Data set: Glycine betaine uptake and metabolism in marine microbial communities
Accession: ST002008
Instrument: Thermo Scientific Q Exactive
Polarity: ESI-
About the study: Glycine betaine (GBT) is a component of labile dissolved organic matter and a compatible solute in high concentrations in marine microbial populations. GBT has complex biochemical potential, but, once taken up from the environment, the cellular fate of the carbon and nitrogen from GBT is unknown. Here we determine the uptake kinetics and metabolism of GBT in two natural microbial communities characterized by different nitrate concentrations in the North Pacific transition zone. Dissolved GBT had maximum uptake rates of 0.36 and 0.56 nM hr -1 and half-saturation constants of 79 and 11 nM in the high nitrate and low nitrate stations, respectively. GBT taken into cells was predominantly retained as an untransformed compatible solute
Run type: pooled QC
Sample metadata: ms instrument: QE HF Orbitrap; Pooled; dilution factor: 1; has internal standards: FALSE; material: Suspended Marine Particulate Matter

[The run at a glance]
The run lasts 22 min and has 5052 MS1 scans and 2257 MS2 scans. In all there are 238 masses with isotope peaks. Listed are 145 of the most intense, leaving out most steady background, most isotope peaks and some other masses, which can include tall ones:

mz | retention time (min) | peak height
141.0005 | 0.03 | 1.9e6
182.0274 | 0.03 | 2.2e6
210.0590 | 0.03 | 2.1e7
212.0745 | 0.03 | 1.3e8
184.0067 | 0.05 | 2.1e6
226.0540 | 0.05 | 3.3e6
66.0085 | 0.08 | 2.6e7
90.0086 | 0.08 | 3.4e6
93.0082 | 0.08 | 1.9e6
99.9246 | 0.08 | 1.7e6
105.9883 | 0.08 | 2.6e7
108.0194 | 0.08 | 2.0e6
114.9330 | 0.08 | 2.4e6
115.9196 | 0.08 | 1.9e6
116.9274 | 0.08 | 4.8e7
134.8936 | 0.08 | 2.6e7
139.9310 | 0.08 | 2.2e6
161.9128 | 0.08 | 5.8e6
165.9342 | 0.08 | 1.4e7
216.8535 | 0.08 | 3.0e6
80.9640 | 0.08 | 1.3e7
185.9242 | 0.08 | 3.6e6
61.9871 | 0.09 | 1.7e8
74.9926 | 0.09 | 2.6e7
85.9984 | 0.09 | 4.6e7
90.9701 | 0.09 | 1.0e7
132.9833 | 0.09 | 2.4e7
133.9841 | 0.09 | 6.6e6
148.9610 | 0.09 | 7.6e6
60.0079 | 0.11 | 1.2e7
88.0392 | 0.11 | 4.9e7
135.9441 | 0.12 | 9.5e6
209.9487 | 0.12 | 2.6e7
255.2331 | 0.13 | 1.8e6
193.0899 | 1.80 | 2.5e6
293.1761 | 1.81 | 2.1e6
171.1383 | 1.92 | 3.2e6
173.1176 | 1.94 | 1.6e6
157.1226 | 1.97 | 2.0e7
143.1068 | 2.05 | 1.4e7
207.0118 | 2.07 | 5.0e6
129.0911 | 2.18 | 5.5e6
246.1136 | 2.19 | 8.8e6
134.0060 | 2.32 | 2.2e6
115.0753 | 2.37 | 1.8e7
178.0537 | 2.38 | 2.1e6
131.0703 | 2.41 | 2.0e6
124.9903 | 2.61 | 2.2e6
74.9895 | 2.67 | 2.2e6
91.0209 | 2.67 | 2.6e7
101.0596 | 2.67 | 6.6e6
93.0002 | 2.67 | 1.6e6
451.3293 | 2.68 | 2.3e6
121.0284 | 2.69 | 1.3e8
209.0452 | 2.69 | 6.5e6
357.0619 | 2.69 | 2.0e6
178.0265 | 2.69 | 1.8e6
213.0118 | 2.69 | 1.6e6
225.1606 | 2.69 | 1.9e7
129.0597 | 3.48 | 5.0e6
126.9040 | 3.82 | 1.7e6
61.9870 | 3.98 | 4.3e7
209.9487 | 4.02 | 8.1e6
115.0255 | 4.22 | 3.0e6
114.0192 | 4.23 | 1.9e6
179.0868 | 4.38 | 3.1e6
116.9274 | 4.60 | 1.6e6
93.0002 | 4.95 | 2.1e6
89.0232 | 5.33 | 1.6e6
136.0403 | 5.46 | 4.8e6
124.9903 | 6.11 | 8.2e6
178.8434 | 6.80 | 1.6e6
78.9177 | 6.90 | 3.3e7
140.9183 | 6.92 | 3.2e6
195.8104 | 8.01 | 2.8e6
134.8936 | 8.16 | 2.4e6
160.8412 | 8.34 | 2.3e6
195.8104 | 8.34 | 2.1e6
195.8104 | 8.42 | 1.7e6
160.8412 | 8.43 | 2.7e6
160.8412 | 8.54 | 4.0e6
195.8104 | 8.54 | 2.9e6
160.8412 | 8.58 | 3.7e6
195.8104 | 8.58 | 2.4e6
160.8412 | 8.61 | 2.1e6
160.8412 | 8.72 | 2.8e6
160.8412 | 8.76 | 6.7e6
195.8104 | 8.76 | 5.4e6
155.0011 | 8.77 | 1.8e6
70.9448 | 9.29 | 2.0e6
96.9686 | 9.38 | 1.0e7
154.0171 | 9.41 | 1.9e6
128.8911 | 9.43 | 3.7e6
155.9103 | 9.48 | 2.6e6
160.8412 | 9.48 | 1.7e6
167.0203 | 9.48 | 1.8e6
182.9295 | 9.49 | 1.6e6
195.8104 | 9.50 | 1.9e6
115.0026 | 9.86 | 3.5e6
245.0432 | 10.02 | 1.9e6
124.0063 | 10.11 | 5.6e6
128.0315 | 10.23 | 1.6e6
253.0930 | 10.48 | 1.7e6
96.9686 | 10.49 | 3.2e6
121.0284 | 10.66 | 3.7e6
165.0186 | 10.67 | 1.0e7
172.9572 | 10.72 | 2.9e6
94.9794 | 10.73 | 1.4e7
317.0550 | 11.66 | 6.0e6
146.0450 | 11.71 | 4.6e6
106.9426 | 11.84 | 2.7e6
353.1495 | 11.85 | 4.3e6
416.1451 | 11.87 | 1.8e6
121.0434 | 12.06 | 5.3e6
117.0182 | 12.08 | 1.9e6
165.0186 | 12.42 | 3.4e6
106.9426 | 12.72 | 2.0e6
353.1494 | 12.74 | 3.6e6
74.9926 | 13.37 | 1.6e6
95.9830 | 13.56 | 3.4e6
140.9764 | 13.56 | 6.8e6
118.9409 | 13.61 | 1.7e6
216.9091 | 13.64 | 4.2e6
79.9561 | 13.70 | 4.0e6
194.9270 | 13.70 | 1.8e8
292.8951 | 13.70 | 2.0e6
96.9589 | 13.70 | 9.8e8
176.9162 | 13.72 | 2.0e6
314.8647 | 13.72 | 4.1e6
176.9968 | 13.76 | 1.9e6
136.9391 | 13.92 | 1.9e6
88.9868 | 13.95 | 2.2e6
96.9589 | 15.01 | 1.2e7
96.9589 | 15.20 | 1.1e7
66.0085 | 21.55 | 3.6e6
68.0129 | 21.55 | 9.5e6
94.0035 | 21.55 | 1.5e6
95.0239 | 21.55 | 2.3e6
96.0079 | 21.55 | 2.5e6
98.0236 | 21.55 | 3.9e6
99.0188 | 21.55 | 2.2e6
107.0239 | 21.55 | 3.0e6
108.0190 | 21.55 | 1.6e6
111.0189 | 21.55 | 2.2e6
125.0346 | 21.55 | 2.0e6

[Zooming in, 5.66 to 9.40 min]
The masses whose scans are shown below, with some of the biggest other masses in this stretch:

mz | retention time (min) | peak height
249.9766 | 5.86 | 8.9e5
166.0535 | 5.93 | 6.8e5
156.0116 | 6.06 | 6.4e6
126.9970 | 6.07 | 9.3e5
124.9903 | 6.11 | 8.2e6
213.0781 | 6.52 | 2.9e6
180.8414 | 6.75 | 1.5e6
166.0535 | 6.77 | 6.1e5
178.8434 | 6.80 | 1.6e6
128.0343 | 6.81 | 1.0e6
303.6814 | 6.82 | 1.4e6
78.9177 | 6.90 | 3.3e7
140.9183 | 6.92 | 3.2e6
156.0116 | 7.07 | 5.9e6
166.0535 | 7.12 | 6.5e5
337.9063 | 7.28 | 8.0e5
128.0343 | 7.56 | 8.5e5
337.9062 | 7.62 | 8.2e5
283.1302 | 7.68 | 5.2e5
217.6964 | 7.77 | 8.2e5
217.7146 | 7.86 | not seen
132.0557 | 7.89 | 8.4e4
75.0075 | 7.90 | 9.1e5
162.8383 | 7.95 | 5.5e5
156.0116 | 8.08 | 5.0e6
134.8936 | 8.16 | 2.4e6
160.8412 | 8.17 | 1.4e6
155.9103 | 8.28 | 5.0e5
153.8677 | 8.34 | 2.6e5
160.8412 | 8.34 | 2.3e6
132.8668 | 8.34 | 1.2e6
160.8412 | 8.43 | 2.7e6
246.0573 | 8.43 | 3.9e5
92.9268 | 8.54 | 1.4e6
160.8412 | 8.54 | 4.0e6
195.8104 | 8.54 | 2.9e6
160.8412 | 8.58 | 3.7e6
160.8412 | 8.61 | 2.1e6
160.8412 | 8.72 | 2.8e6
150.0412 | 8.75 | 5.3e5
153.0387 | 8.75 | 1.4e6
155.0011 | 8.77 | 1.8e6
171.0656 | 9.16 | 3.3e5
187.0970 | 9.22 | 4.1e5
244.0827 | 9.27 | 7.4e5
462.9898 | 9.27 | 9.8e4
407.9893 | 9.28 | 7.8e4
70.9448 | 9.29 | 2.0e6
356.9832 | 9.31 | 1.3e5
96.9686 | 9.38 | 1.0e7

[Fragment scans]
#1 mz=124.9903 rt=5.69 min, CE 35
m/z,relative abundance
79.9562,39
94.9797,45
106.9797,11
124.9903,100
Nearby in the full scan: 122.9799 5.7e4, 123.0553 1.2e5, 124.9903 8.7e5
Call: Likely inorganic or metal-containing ion. (p = 0.80)

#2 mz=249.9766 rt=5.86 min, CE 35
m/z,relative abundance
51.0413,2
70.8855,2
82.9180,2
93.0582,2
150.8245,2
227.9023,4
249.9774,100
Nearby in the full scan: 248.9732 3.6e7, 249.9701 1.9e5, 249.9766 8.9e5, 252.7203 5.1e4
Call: Likely inorganic or metal-containing ion. (p = 0.65)

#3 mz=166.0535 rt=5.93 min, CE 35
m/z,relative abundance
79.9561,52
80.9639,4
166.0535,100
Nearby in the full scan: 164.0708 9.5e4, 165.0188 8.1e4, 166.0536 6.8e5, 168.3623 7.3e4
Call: C5H12NO3S-; most likely C5H13NO3S as [M-H]-. No structure assigned. (p = 0.83).
Assigned peaks:
80.9639 HO3S-
166.0535 C5H12NO3S- (precursor)
Ranked candidates for C5H13NO3S [M-H]-:
5-aminopentane-1-sulfonic acid, NCCCCCS(=O)(=O)O, p=20%
2-(propylamino)ethanesulfonic acid, CCCNCCS(=O)(=O)O, p=5%
something else, p=75%

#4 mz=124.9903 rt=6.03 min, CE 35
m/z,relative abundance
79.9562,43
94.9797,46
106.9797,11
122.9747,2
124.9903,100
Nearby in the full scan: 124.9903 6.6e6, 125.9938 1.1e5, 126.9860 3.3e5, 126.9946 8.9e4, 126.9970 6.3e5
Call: Likely inorganic or metal-containing ion. (p = 0.80)

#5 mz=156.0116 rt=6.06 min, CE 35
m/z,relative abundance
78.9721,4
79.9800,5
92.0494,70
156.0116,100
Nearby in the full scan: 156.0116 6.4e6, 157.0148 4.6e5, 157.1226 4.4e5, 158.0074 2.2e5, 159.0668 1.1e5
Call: Formula C6H7NO2S ([M-H]-), rings plus double bonds: 4. No structure assigned.
Assigned peaks:
92.0494 C6H6N-
156.0116 C6H6NO2S- (precursor)

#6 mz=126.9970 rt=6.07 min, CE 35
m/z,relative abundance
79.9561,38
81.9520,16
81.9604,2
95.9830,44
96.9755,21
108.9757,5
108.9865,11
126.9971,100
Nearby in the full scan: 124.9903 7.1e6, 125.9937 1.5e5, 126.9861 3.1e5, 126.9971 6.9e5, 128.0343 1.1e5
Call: Likely inorganic or metal-containing ion. (p = 0.80)

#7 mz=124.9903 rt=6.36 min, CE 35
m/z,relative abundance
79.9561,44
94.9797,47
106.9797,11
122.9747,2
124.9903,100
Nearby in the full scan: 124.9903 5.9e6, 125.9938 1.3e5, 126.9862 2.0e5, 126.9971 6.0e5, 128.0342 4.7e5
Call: Likely inorganic or metal-containing ion. (p = 0.80)

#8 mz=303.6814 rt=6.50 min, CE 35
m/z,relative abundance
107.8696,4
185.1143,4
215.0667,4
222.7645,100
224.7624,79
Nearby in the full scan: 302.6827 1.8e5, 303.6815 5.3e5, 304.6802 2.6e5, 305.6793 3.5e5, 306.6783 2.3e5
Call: Likely inorganic or metal-containing ion. (p = 0.65)

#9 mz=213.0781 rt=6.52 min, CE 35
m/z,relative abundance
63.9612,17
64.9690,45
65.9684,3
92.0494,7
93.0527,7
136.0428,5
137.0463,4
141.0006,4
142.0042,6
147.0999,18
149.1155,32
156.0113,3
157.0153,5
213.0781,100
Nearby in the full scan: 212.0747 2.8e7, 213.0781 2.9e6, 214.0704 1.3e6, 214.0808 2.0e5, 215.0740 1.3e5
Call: Precursor loses C4H8 to 157.0153.

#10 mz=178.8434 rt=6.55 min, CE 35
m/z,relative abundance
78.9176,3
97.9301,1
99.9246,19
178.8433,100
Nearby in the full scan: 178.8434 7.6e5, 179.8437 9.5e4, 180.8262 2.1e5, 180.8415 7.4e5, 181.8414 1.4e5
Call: Likely inorganic or metal-containing ion. (p = 0.80)

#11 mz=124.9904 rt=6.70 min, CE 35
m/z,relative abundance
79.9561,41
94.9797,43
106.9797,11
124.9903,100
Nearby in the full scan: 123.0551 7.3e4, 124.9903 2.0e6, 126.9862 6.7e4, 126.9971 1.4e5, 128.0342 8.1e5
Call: Likely inorganic or metal-containing ion. (p = 0.80)

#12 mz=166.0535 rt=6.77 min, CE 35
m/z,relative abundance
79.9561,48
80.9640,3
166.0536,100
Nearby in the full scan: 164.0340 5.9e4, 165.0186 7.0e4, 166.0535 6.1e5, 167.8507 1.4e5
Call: C5H12NO3S-; most likely C5H13NO3S as [M-H]-. No structure assigned. (p = 0.91). Likely class: Organic sulfonic acids and derivatives.
Assigned peaks:
80.9640 HO3S-
166.0536 C5H12NO3S- (precursor)
Ranked candidates for C5H13NO3S [M-H]-:
5-aminopentane-1-sulfonic acid, NCCCCCS(=O)(=O)O, p=26%
2-(propylamino)ethanesulfonic acid, CCCNCCS(=O)(=O)O, p=6%
something else, p=68%

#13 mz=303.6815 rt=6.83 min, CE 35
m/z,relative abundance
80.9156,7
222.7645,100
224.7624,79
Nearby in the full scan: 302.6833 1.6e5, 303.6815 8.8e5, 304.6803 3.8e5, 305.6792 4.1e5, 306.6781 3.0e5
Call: Likely inorganic or metal-containing ion. (p = 0.80)

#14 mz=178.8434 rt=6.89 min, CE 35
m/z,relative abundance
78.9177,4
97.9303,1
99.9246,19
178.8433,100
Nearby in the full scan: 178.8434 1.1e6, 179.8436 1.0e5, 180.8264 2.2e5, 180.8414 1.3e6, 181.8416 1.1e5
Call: Likely inorganic or metal-containing ion. (p = 0.80)

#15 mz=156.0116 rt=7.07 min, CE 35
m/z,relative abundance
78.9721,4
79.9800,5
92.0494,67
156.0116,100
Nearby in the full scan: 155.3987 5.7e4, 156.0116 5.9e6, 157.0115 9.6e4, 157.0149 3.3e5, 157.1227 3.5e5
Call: Formula C6H7NO2S ([M-H]-), rings plus double bonds: 4. No structure assigned.
Assigned peaks:
92.0494 C6H6N-
156.0116 C6H6NO2S- (precursor)

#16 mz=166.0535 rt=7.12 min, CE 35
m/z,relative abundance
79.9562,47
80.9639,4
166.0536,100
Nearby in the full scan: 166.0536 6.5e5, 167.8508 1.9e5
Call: Formula candidates: C5H12NO3S- 0.72. The first would be C5H13NO3S as [M-H]-.

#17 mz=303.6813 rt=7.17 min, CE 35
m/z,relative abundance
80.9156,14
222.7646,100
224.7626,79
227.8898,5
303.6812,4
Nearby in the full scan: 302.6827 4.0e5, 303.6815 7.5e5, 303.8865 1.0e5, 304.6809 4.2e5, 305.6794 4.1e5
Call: Likely inorganic or metal-containing ion. (p = 0.80)

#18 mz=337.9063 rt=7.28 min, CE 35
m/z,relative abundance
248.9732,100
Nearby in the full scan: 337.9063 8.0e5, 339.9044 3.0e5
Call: Likely inorganic or metal-containing ion. (p = 0.65)

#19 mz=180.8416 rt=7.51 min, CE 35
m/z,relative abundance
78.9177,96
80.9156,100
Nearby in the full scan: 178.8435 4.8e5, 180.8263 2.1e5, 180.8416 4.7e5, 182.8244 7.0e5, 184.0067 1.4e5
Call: Likely inorganic or metal-containing ion. (p = 0.65)

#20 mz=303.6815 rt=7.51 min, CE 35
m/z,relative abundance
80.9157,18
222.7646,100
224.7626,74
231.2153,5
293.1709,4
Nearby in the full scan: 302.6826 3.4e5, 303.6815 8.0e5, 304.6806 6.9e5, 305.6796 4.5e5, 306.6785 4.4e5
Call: Likely inorganic or metal-containing ion. (p = 0.80)

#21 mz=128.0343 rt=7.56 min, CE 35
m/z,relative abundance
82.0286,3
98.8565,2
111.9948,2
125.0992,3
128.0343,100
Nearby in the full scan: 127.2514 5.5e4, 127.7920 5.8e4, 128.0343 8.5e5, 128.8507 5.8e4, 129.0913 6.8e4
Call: Tentative composition C5H6NO3-.

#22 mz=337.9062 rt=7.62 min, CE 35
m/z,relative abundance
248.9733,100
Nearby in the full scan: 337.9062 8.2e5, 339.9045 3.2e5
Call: Likely inorganic or metal-containing ion. (p = 0.65)

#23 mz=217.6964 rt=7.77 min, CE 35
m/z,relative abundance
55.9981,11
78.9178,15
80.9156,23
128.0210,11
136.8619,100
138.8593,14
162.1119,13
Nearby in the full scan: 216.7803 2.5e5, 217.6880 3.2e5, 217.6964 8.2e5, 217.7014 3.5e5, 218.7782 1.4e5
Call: Likely inorganic or metal-containing ion. (p = 0.65)

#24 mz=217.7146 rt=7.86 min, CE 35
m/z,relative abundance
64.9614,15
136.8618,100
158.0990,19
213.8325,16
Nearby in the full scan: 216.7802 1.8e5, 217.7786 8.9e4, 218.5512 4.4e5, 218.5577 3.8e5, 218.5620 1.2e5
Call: Likely inorganic or metal-containing ion. (p = 0.65)

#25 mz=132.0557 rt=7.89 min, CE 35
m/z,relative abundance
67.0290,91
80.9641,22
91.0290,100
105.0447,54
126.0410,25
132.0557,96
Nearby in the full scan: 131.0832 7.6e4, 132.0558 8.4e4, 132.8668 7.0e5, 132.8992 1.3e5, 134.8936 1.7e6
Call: C7H6N3-; most likely C7H7N3 as [M-H]-. No structure assigned. (p = 0.98).
Assigned peaks:
67.0290 C3H3N2-
91.0290 C5H3N2-
105.0447 C6H5N2-
132.0557 C7H6N3- (precursor)
Ranked candidates for C7H7N3 [M-H]-:
4-(1H-imidazol-5-yl)but-3-enenitrile, N#CCC=Cc1cnc[nH]1, p=5%
3-(cyanomethyl)pentanedinitrile, N#CCC(CC#N)CC#N, p=5%
1-(1H-pyrrol-2-yl)imidazole, c1c[nH]c(-n2ccnc2)c1, p=4%
something else, p=86%

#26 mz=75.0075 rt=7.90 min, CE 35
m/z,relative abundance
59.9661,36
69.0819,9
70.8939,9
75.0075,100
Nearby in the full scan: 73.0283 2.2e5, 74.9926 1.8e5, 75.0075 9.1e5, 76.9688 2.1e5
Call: Likely inorganic or metal-containing ion. (p = 0.80)

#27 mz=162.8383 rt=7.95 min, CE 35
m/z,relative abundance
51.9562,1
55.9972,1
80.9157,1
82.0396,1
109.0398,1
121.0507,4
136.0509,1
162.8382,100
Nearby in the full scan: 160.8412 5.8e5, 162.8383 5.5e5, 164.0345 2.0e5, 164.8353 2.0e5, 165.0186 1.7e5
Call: Not annotated.

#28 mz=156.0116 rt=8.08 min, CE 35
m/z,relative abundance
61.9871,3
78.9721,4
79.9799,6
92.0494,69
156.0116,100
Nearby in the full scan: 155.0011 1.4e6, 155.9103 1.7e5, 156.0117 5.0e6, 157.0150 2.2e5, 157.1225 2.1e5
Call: Level 2: Benzenesulfonamide | C6H7NO2S | [M-H]- | N=S(=O)(O)c1ccccc1.
Assigned peaks:
92.0494 C6H6N-
156.0116 C6H6NO2S- (precursor)

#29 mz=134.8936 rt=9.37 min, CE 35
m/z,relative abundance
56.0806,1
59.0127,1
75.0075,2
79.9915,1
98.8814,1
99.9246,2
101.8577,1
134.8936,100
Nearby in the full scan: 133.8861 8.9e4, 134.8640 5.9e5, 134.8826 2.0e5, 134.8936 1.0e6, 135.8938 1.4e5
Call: Not annotated.

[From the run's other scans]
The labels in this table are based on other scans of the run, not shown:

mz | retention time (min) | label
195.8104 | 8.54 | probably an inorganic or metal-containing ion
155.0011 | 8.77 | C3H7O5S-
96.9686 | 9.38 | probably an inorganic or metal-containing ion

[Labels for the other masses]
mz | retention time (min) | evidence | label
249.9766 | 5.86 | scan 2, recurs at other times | probably an inorganic or metal-containing ion (perhaps background, or a peak's tail)
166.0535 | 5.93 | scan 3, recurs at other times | probably C5H13NO3S [M-H]- (perhaps background, or a peak's tail)
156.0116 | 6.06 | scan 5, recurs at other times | probably C6H7NO2S [M-H]- (perhaps background, or a peak's tail)
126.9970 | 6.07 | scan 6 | probably an inorganic or metal-containing ion
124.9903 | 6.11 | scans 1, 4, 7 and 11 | probably an inorganic or metal-containing ion
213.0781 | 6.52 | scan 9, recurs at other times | no label (perhaps background, or a peak's tail)
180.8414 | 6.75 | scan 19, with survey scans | probably an isotope peak of 178.8434
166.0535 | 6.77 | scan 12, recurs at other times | probably C5H13NO3S [M-H]- (perhaps background, or a peak's tail)
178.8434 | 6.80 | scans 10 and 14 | probably an inorganic or metal-containing ion
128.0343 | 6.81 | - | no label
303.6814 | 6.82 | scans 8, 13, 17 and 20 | probably an inorganic or metal-containing ion
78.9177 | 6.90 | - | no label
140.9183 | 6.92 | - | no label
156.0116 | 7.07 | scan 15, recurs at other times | probably C6H7NO2S [M-H]- (perhaps background, or a peak's tail)
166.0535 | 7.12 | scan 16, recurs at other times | no label (perhaps background, or a peak's tail)
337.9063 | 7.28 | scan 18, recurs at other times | probably an inorganic or metal-containing ion (perhaps background, or a peak's tail)
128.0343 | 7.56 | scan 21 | tentatively C5H6NO3-
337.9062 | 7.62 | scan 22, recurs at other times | probably an inorganic or metal-containing ion (perhaps background, or a peak's tail)
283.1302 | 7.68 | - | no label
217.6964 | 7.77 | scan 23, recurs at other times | probably an inorganic or metal-containing ion (perhaps background, or a peak's tail)
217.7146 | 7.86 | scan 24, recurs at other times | probably an inorganic or metal-containing ion (not in the survey scan, so doubtful) (perhaps background, or a peak's tail)
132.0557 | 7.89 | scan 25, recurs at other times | probably C7H7N3 [M-H]- (perhaps background, or a peak's tail)
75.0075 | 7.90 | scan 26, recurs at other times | probably an inorganic or metal-containing ion (perhaps background, or a peak's tail)
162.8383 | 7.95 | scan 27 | no label
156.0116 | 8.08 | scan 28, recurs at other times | putatively Benzenesulfonamide, C6H7NO2S [M-H]- (perhaps background, or a peak's tail)
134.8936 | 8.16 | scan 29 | no label
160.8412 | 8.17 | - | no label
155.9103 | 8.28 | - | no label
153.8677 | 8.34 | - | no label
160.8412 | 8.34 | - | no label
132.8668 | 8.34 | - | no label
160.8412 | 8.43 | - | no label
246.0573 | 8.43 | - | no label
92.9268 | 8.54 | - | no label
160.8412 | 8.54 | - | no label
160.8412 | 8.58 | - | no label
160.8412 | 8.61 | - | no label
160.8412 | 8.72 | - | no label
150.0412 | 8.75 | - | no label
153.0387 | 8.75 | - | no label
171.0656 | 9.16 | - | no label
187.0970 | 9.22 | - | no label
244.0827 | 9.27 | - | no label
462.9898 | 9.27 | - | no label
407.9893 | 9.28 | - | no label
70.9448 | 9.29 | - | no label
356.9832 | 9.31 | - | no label